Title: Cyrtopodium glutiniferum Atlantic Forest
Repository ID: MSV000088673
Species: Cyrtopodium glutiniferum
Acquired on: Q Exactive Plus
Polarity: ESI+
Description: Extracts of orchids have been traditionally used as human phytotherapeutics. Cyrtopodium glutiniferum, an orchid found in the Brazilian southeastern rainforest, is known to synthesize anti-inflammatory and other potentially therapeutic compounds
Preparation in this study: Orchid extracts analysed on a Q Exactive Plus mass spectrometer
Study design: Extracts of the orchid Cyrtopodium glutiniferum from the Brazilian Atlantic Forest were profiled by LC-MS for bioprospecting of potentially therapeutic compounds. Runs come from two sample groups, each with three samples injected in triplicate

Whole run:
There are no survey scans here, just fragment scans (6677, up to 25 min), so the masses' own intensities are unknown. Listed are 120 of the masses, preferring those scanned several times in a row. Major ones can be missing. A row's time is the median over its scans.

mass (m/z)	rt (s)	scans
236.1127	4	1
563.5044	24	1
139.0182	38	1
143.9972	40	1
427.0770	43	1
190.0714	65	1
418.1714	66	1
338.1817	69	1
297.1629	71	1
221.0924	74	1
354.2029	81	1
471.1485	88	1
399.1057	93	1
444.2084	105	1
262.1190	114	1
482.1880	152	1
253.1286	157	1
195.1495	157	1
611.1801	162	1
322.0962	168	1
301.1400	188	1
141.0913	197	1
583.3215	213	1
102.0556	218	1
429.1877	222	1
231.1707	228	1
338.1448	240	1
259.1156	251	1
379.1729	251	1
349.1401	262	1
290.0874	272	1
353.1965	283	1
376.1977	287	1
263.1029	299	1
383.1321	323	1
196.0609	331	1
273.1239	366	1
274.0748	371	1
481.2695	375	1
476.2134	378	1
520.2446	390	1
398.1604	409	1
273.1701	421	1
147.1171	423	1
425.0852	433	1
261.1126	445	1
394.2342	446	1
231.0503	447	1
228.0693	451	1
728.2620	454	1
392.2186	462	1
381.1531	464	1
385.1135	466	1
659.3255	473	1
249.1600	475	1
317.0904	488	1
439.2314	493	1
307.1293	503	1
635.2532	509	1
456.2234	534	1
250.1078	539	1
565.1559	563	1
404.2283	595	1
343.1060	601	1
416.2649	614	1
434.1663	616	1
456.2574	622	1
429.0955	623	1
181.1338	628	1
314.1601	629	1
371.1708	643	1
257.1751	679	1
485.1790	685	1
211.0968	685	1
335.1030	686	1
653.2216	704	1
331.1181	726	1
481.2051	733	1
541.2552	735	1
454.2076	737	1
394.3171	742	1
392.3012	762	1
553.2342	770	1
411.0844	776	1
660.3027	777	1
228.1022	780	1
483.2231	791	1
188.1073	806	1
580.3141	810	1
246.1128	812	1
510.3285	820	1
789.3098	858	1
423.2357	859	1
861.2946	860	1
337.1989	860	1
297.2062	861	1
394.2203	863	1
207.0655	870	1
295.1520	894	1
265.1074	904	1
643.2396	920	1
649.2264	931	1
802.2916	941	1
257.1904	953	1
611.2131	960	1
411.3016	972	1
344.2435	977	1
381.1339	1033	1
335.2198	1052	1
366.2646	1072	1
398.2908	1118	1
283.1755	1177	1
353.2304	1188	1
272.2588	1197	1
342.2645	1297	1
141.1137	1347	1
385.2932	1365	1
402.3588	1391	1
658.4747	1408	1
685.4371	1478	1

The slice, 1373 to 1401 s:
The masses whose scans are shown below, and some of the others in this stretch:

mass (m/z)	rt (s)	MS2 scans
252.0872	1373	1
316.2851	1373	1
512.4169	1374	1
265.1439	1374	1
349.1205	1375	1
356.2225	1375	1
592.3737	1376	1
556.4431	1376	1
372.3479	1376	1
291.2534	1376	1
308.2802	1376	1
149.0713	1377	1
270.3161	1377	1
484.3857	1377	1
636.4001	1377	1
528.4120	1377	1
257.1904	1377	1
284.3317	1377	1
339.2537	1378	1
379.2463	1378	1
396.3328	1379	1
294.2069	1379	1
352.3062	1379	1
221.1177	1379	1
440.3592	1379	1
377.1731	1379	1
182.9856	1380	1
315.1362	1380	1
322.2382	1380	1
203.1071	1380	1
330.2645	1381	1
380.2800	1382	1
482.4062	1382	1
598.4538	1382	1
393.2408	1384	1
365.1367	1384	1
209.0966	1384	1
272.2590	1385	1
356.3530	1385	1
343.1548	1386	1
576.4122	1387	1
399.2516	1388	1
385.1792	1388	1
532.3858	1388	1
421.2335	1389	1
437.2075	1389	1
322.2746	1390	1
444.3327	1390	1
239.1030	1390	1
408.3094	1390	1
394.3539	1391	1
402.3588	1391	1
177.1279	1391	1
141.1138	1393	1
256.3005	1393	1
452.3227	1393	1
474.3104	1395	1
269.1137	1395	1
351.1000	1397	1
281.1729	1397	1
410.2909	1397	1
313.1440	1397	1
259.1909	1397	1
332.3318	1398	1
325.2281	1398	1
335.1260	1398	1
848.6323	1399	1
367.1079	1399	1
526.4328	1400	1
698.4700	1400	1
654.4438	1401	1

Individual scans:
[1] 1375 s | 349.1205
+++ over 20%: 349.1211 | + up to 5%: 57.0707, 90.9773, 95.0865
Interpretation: Best ion formula, uncertain: C20H22KO3+. Another ion of the same compound would help confirm this.
Peak formulas, by exact mass: 349.1211 precursor | 95.0865 C7H11+ | 57.0707 C4H9+

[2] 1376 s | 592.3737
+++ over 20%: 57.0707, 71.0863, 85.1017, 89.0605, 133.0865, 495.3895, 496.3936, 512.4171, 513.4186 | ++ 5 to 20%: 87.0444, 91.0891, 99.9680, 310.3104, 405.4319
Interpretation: [M+NH4]+ of C26H54O11S; a weak lead is CCCCCCCCCCCCOCCOCCOCCOCCOCCOCCOCCOS(=O)(=O)O or something close to it.

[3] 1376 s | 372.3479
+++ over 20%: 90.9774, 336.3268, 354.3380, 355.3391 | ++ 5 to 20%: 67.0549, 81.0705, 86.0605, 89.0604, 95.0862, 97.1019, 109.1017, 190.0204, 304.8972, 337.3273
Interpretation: Likely formula C22H45NO3 ([M+H]+, ion C22H46NO3+).
Peak formulas, by exact mass: 354.3380 C22H44NO2+ | 109.1017 C8H13+ | 97.1019 C7H13+ | 95.0862 C7H11+ | 86.0605 C4H8NO+ | 81.0705 C6H9+ | 67.0549 C5H7+

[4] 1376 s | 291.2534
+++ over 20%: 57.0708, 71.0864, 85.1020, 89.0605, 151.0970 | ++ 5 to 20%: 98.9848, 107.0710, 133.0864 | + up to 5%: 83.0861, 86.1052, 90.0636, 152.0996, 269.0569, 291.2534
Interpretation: [M+H]+ of C16H34O4; a weak lead is 2-[2-(2-decoxyethoxy)ethoxy]ethanol, CCCCCCCCCCOCCOCCOCCO or something close to it. Likely class: Organooxygen compounds.
Peak formulas, by exact mass: 291.2534 precursor | 151.0970 C6H15O4+ | 107.0710 C4H11O3+ | 85.1020 C6H13+ | 71.0864 C5H11+ | 57.0708 C4H9+

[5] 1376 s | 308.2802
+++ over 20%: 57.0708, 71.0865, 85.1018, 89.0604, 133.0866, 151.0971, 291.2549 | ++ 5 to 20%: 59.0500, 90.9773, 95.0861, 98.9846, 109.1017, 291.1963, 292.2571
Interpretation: Elutes with scan 4, and together they fit one molecule, C16H34O4, as [M+H]+ there and [M+NH4]+ here. [M+NH4]+ of C16H34O4; a weak lead is 2-[2-(2-decoxyethoxy)ethoxy]ethanol, CCCCCCCCCCOCCOCCOCCO or something close to it. Likely class: Organooxygen compounds.
Peak formulas, by exact mass: 291.2549 C16H35O4+ | 151.0971 C6H15O4+ | 109.1017 C8H13+ | 95.0861 C7H11+ | 85.1018 C6H13+ | 71.0865 C5H11+ | 59.0500 C3H7O+ | 57.0708 C4H9+
Candidates for C16H34O4 [M+NH4]+, with the chance of each: 38% 2-[2-(2-decoxyethoxy)ethoxy]ethanol, CCCCCCCCCCOCCOCCOCCO | 4% 2-[2-[2-(7-methylnonoxy)ethoxy]ethoxy]ethanol, CCC(C)CCCCCCOCCOCCOCCO | 4% 2-[2-[2-(8-methylnonoxy)ethoxy]ethoxy]ethanol, CC(C)CCCCCCCOCCOCCOCCO | 3% 2-[2-[2-(3-methylnonoxy)ethoxy]ethoxy]ethanol, CCCCCCC(C)CCOCCOCCOCCO | 51% none of these

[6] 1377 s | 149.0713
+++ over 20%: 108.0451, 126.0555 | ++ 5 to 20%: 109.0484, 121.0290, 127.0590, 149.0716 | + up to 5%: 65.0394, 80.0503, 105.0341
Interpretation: Best ion formula, uncertain: C8H9N2O+. Much of the strong signal is not assigned to this ion.

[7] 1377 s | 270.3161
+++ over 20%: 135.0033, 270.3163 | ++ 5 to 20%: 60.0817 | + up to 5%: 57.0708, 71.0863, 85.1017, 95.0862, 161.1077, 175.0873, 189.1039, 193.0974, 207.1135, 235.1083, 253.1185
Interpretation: Best ion formula, uncertain: C18H40N+. This spectrum alone may not be enough to confirm it.

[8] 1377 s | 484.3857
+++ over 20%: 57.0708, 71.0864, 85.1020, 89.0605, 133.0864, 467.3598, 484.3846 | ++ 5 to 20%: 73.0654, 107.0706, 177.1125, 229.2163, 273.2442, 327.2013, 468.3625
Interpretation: [M+NH4]+ of C24H50O8; a weak lead is CCCCCCCCCCOCCOCCOCCOCCOCCOCCOCCO or something close to it.
Peak formulas, by exact mass: 484.3846 precursor | 467.3598 C24H51O8+ | 177.1125 C8H17O4+ | 133.0864 C6H13O3+ | 107.0706 C4H11O3+ | 89.0605 C4H9O2+ | 85.1020 C6H13+ | 73.0654 C4H9O+ | 71.0864 C5H11+ | 57.0708 C4H9+

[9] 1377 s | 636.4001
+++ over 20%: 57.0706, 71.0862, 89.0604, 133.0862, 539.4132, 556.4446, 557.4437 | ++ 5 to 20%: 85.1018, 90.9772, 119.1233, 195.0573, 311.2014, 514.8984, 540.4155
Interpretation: Best ion formula, uncertain: C28H62NO12S+.
Peak formulas, by exact mass: 311.2014 C21H27O2+ | 133.0862 C6H13O3+ | 89.0604 C4H9O2+ | 85.1018 C6H13+ | 71.0862 C5H11+ | 57.0706 C4H9+

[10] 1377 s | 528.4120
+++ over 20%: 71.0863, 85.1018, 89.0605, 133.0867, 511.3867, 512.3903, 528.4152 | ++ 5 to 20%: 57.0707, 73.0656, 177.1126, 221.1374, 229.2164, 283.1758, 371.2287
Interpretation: [M+NH4]+ of C26H54O9; a weak lead is CCCCCCCCCCOCCOCCOCCOCCOCCOCCOCCOCCO or something close to it.
Peak formulas, by exact mass: 528.4152 precursor | 511.3867 C26H55O9+ | 371.2287 C16H35O9+ | 283.1758 C12H27O7+ | 177.1126 C8H17O4+ | 133.0867 C6H13O3+ | 89.0605 C4H9O2+ | 85.1018 C6H13+ | 73.0656 C4H9O+ | 71.0863 C5H11+ | 57.0707 C4H9+

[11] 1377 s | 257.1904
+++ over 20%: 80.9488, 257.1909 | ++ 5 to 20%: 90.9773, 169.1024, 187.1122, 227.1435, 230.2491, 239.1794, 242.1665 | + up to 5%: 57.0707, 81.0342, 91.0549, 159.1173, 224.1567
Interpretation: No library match. No formula scored well. By mass alone: 169.1024 C13H13+, 159.1173 C12H15+, 91.0549 C7H7+, 81.0342 C5H5O+.

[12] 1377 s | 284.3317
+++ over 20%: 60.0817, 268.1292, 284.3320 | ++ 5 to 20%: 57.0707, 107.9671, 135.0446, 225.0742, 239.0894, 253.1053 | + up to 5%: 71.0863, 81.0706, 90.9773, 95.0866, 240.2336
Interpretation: Composition C19H42N+; not identified further.

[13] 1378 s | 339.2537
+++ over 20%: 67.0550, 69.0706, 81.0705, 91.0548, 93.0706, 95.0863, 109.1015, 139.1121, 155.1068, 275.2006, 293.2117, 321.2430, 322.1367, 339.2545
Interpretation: Likely formula C20H34O4 ([M+H]+, ion C20H35O4+).
Peak formulas, by exact mass: 339.2545 precursor | 155.1068 C9H15O2+ | 139.1121 C9H15O+ | 109.1015 C8H13+ | 95.0863 C7H11+ | 93.0706 C7H9+ | 91.0548 C7H7+ | 81.0705 C6H9+ | 69.0706 C5H9+ | 67.0550 C5H7+

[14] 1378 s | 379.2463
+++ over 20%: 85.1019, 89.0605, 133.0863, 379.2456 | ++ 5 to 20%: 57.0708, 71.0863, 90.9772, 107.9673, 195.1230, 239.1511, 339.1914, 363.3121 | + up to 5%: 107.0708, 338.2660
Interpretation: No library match. No formula scored well. By mass alone: 133.0863 C6H13O3+, 107.0708 C4H11O3+, 89.0605 C4H9O2+, 85.1019 C6H13+, 71.0863 C5H11+. Possible markers: 133.0863 (polyethylene glycol unit), 89.0605 (polyethylene glycol unit).

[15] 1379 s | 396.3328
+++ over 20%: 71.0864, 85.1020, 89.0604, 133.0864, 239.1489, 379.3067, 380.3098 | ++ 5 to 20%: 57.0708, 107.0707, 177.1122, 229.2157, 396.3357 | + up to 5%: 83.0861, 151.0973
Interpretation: [M+NH4]+ of C20H42O6; a weak lead is 2-[2-[2-[2-(2-decoxyethoxy)ethoxy]ethoxy]ethoxy]ethanol, CCCCCCCCCCOCCOCCOCCOCCOCCO or something close to it. Likely class: Organooxygen compounds.
Peak formulas, by exact mass: 396.3357 precursor | 379.3067 C20H43O6+ | 177.1122 C8H17O4+ | 133.0864 C6H13O3+ | 107.0707 C4H11O3+ | 89.0604 C4H9O2+ | 85.1020 C6H13+ | 83.0861 C6H11+ | 71.0864 C5H11+ | 57.0708 C4H9+
Candidates for C20H42O6 [M+NH4]+, with the chance of each: 35% 2-[2-[2-[2-(2-decoxyethoxy)ethoxy]ethoxy]ethoxy]ethanol, CCCCCCCCCCOCCOCCOCCOCCOCCO | 11% CC(C)CCCCCCCOCCOCCOCCOCCOCCO | 5% CCCCCCC(C)CCOCCOCCOCCOCCOCCO | 5% CCCCC(C)CCCCOCCOCCOCCOCCOCCO | 5% CCCCCCCC(C)COCCOCCOCCOCCOCCO | 39% none of these

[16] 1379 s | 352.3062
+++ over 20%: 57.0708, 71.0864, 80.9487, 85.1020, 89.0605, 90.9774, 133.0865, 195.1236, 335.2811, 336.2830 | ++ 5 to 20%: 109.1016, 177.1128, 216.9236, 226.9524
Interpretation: [M+NH4]+ of C18H38O5; a weak lead is 2-[2-[2-(2-decoxyethoxy)ethoxy]ethoxy]ethanol, CCCCCCCCCCOCCOCCOCCOCCO or something close to it. Likely class: Organooxygen compounds.
Peak formulas, by exact mass: 335.2811 C18H39O5+ | 195.1236 C8H19O5+ | 109.1016 C8H13+ | 85.1020 C6H13+ | 71.0864 C5H11+ | 57.0708 C4H9+

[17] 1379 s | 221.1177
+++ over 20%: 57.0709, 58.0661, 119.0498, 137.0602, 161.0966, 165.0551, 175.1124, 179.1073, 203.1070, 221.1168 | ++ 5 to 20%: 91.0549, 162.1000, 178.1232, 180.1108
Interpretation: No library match. No formula scored well. Neutral losses: C2H2O to 179.1073, CH2O2 to 175.1124, C4H8 to 165.0551, C2H4O2 to 161.0966. By mass alone: 161.0966 C11H13O+, 91.0549 C7H7+.

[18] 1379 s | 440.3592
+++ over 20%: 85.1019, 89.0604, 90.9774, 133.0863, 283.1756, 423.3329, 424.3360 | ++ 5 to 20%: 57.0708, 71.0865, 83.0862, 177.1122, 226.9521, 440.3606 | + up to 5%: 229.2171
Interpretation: [M+NH4]+ of C22H46O7; a weak lead is CCCCCCCCCCOCCOCCOCCOCCOCCOCCO or something close to it.
Peak formulas, by exact mass: 440.3606 precursor | 423.3329 C22H47O7+ | 229.2171 C14H29O2+ | 177.1122 C8H17O4+ | 133.0863 C6H13O3+ | 89.0604 C4H9O2+ | 85.1019 C6H13+ | 83.0862 C6H11+ | 71.0865 C5H11+ | 57.0708 C4H9+

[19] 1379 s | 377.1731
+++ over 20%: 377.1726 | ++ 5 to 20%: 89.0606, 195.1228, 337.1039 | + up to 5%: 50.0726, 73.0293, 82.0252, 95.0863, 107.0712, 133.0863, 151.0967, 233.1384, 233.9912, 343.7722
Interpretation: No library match. No formula scored well. By mass alone: 133.0863 C6H13O3+, 107.0712 C4H11O3+, 95.0863 C7H11+, 89.0606 C4H9O2+, 73.0293 C3H5O2+. Possible markers: 133.0863 (polyethylene glycol unit), 89.0606 (polyethylene glycol unit).

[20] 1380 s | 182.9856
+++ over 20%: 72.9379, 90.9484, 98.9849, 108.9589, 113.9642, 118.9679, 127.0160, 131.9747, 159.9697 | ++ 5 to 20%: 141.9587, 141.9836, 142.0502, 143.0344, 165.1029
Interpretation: Reads as inorganic or metal-containing ion. This scan alone may not settle the call.

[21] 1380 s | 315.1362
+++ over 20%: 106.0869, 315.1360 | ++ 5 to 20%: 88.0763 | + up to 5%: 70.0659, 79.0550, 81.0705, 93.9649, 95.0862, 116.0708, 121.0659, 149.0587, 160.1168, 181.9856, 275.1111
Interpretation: Composition C17H24KO3+; not identified further. Another ion of the same compound would help confirm this.

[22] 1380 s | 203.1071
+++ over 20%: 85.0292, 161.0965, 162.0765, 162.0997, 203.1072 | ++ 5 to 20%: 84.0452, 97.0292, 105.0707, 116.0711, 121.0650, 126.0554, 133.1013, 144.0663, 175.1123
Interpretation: Best ion formula, uncertain: C13H15O2+.
Peak formulas, by exact mass: 203.1072 precursor | 175.1123 C12H15O+ | 161.0965 C11H13O+ | 133.1013 C10H13+ | 121.0650 C8H9O+ | 105.0707 C8H9+ | 97.0292 C5H5O2+ | 85.0292 C4H5O2+

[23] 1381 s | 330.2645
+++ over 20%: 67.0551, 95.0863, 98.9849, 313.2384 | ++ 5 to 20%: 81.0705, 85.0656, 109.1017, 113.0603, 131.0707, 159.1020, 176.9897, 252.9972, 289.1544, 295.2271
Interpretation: Likely formula C18H32O4 ([M+NH4]+, ion C18H36NO4+).
Peak formulas, by exact mass: 313.2384 C18H33O4+ | 159.1020 C8H15O3+ | 131.0707 C6H11O3+ | 113.0603 C6H9O2+ | 109.1017 C8H13+ | 95.0863 C7H11+ | 85.0656 C5H9O+ | 81.0705 C6H9+ | 67.0551 C5H7+

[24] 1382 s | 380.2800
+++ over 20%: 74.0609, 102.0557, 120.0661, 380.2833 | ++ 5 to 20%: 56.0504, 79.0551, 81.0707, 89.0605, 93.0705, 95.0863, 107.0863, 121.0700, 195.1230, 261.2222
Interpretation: Likely formula C22H37NO4 ([M+H]+, ion C22H38NO4+).
Peak formulas, by exact mass: 380.2833 precursor | 261.2222 C18H29O+ | 120.0661 C4H10NO3+ | 107.0863 C8H11+ | 102.0557 C4H8NO2+ | 95.0863 C7H11+ | 93.0705 C7H9+ | 81.0707 C6H9+ | 79.0551 C6H7+ | 74.0609 C3H8NO+ | 56.0504 C3H6N+

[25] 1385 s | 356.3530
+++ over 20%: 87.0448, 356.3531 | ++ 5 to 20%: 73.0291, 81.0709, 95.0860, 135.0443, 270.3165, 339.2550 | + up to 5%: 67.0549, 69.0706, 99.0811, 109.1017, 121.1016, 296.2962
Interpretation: Likely formula C22H45NO2 ([M+H]+, ion C22H46NO2+).
Peak formulas, by exact mass: 356.3531 precursor | 296.2962 C19H38NO+ | 270.3165 C18H40N+ | 121.1016 C9H13+ | 109.1017 C8H13+ | 99.0811 C6H11O+ | 95.0860 C7H11+ | 87.0448 C4H7O2+ | 81.0709 C6H9+ | 73.0291 C3H5O2+ | 69.0706 C5H9+ | 67.0549 C5H7+

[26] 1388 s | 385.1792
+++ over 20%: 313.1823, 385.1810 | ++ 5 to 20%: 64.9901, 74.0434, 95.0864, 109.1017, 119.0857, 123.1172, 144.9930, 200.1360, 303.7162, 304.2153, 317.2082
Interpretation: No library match. No formula scored well. By mass alone: 123.1172 C9H15+, 119.0857 C9H11+, 109.1017 C8H13+, 95.0864 C7H11+.

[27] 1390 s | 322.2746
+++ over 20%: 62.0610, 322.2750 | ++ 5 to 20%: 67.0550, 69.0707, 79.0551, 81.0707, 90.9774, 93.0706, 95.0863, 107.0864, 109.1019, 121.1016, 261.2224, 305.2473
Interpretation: A weak lead: NAE 18:3, C20H35NO2, [M+H]+.
Peak formulas, by exact mass: 322.2750 precursor | 261.2224 C18H29O+ | 121.1016 C9H13+ | 109.1019 C8H13+ | 107.0864 C8H11+ | 95.0863 C7H11+ | 93.0706 C7H9+ | 81.0707 C6H9+ | 79.0551 C6H7+ | 69.0707 C5H9+ | 67.0550 C5H7+ | 62.0610 C2H8NO+

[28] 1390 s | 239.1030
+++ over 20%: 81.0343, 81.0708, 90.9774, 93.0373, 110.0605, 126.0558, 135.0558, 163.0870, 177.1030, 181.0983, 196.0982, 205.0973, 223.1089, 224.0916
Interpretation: Composition C11H15N2O4+; not identified further.
Peak formulas, by exact mass: 196.0982 C10H14NO3+ | 181.0983 C9H13N2O2+ | 177.1030 C10H13N2O+ | 163.0870 C9H11N2O+ | 135.0558 C7H7N2O+ | 126.0558 C6H8NO2+ | 110.0605 C6H8NO+ | 81.0708 C6H9+ | 81.0343 C5H5O+

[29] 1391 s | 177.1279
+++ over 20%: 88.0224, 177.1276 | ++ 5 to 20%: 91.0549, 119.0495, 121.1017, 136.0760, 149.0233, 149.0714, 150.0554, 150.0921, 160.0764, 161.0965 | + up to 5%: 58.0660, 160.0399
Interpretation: Best ion formula, uncertain: C12H17O+.

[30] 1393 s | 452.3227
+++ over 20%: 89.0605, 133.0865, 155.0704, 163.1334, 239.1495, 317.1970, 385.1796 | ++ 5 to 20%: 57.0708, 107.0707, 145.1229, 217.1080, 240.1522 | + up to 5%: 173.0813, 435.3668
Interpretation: Best ion formula, uncertain: C22H46NO8+.
Peak formulas, by exact mass: 239.1495 C10H23O6+ | 217.1080 C10H17O5+ | 173.0813 C8H13O4+ | 163.1334 C8H19O3+ | 155.0704 C8H11O3+ | 145.1229 C8H17O2+ | 133.0865 C6H13O3+ | 107.0707 C4H11O3+ | 89.0605 C4H9O2+ | 57.0708 C4H9+

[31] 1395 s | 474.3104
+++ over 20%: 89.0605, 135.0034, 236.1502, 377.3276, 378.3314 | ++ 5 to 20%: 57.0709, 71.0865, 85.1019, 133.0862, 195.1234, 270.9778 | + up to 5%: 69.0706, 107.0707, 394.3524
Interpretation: Best ion formula, uncertain: C21H48NO8S+. Likely class: Organic sulfuric acids and derivatives.
Peak formulas, by exact mass: 377.3276 C21H45O5+ | 236.1502 C10H22NO5+ | 195.1234 C8H19O5+ | 133.0862 C6H13O3+ | 89.0605 C4H9O2+ | 85.1019 C6H13+ | 71.0865 C5H11+ | 57.0709 C4H9+

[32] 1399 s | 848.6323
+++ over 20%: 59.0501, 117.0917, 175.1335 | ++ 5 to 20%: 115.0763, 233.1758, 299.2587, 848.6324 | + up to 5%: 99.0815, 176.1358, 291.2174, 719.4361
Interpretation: [M+NH4]+ of C42H86O15, probably CC(O)COC(C)COC(C)COC(C)COC(C)COC(C)COC(C)COC(C)COC(C)COC(C)COC(C)COC(C)COC(C)COC(C)CO. Likely class: Organooxygen compounds.
Peak formulas, by exact mass: 848.6324 precursor | 299.2587 C18H35O3+ | 233.1758 C12H25O4+ | 175.1335 C9H19O3+ | 117.0917 C6H13O2+ | 115.0763 C6H11O2+ | 59.0501 C3H7O+
Candidates for C42H86O15 [M+NH4]+, with the chance of each: 79% CC(O)COC(C)COC(C)COC(C)COC(C)COC(C)COC(C)COC(C)COC(C)COC(C)COC(C)COC(C)COC(C)COC(C)CO | 21% none of these

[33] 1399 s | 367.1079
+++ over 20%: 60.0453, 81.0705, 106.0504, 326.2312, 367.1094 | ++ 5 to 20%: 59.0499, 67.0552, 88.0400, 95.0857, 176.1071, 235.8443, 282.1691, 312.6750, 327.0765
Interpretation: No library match. No formula scored well. By mass alone: 106.0504 C3H8NO3+, 95.0857 C7H11+, 88.0400 C3H6NO2+, 81.0705 C6H9+, 59.0499 C3H7O+.

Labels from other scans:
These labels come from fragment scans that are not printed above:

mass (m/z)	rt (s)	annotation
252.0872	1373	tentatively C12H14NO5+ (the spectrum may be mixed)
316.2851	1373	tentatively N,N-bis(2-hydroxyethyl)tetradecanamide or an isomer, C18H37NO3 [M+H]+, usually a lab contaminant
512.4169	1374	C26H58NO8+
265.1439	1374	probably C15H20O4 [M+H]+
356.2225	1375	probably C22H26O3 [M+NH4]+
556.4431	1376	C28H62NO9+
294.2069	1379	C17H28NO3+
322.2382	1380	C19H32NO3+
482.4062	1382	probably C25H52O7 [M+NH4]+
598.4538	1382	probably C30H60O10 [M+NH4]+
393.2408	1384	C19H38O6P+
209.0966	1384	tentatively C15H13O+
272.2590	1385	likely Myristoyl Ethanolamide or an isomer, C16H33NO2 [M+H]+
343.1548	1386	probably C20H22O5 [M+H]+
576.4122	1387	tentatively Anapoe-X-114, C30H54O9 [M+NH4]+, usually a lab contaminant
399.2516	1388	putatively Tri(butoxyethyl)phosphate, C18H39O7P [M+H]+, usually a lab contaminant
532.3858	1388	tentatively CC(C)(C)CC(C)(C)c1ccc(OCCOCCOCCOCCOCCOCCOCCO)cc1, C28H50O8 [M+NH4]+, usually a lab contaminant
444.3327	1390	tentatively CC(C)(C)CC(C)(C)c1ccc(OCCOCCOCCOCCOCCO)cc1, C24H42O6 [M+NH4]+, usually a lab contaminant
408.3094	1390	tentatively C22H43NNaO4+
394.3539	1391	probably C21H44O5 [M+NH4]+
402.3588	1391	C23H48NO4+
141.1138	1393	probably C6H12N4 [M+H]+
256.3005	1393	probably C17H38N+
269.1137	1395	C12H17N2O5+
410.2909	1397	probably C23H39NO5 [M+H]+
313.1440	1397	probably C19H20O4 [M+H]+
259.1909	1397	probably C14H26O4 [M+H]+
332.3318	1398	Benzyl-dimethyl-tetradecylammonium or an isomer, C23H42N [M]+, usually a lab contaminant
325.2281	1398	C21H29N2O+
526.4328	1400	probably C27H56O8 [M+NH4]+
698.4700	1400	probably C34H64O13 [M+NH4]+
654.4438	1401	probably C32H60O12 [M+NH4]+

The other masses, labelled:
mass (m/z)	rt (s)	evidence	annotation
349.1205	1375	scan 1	tentatively C20H22KO3+
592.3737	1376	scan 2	tentatively CCCCCCCCCCCCOCCOCCOCCOCCOCCOCCOCCOS(=O)(=O)O or an isomer, C26H54O11S [M+NH4]+, usually a lab contaminant
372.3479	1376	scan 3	probably C22H45NO3 [M+H]+
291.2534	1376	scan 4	tentatively 2-[2-(2-decoxyethoxy)ethoxy]ethanol or an isomer, C16H34O4 [M+H]+, usually a lab contaminant
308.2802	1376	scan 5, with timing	probably [M+NH4]+ of the molecule that gives 291.2534 (tentatively 2-[2-(2-decoxyethoxy)ethoxy]ethanol or an isomer), usually a lab contaminant
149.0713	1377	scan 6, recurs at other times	tentatively C8H9N2O+ (the spectrum may be mixed) (perhaps background, or a peak's tail)
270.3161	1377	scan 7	tentatively C18H40N+
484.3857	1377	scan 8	tentatively CCCCCCCCCCOCCOCCOCCOCCOCCOCCOCCO or an isomer, C24H50O8 [M+NH4]+, usually a lab contaminant
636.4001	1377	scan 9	tentatively C28H62NO12S+
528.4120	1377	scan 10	tentatively CCCCCCCCCCOCCOCCOCCOCCOCCOCCOCCOCCO or an isomer, C26H54O9 [M+NH4]+, usually a lab contaminant
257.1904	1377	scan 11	no label
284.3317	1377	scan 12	probably C19H42N+
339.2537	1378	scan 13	probably C20H34O4 [M+H]+
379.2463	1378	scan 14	no label
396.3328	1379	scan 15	tentatively 2-[2-[2-[2-(2-decoxyethoxy)ethoxy]ethoxy]ethoxy]ethanol or an isomer, C20H42O6 [M+NH4]+, usually a lab contaminant
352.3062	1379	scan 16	tentatively 2-[2-[2-(2-decoxyethoxy)ethoxy]ethoxy]ethanol or an isomer, C18H38O5 [M+NH4]+, usually a lab contaminant
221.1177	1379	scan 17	no label
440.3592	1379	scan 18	tentatively CCCCCCCCCCOCCOCCOCCOCCOCCOCCO or an isomer, C22H46O7 [M+NH4]+, usually a lab contaminant
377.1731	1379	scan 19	no label
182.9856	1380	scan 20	probably an inorganic or metal-containing ion
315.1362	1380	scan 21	probably C17H24KO3+
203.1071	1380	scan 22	tentatively C13H15O2+
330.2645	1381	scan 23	probably C18H32O4 [M+NH4]+
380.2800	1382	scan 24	probably C22H37NO4 [M+H]+
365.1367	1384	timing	probably [M+Na]+ of the molecule that gives 343.1548 (C20H22O5)
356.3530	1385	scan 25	probably C22H45NO2 [M+H]+
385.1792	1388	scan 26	no label
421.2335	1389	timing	probably [M+Na]+ of the molecule that gives 399.2516 (putatively Tri(butoxyethyl)phosphate), usually a lab contaminant
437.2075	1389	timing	probably [M+K]+ of the molecule that gives 399.2516 (putatively Tri(butoxyethyl)phosphate), usually a lab contaminant
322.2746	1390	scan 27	tentatively NAE 18:3, C20H35NO2 [M+H]+
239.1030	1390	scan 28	C11H15N2O4+
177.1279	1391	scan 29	tentatively C12H17O+
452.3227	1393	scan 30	tentatively C22H46NO8+
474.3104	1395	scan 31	tentatively C21H48NO8S+
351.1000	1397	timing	probably [M+K]+ of the molecule that gives 313.1440 (C19H20O4)
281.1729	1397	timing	probably [M+Na]+ of the molecule that gives 259.1909 (C14H26O4)
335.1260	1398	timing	probably [M+Na]+ of the molecule that gives 313.1440 (C19H20O4)
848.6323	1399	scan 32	likely CC(O)COC(C)COC(C)COC(C)COC(C)COC(C)COC(C)COC(C)COC(C)COC(C)COC(C)COC(C)COC(C)COC(C)CO, C42H86O15 [M+NH4]+, usually a lab contaminant
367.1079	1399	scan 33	no label

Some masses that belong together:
- At 1376 s, 2 masses probably come from one molecule, tentatively 2-[2-(2-decoxyethoxy)ethoxy]ethanol or an isomer (C16H34O4), usually a lab contaminant: 291.2534 [M+H]+ and 308.2802 [M+NH4]+.
- At 1386 s, 2 masses probably come from one molecule, C20H22O5: 343.1548 [M+H]+ and 365.1367 [M+Na]+.
- At 1388 s, 3 masses probably come from one molecule, putatively Tri(butoxyethyl)phosphate (C18H39O7P), usually a lab contaminant: 399.2516 [M+H]+, 421.2335 [M+Na]+ and 437.2075 [M+K]+.
- At 1397 s, 3 masses probably come from one molecule, C19H20O4: 313.1440 [M+H]+, 335.1260 [M+Na]+ and 351.1000 [M+K]+.
- At 1397 s, 2 masses probably come from one molecule, C14H26O4: 259.1909 [M+H]+ and 281.1729 [M+Na]+.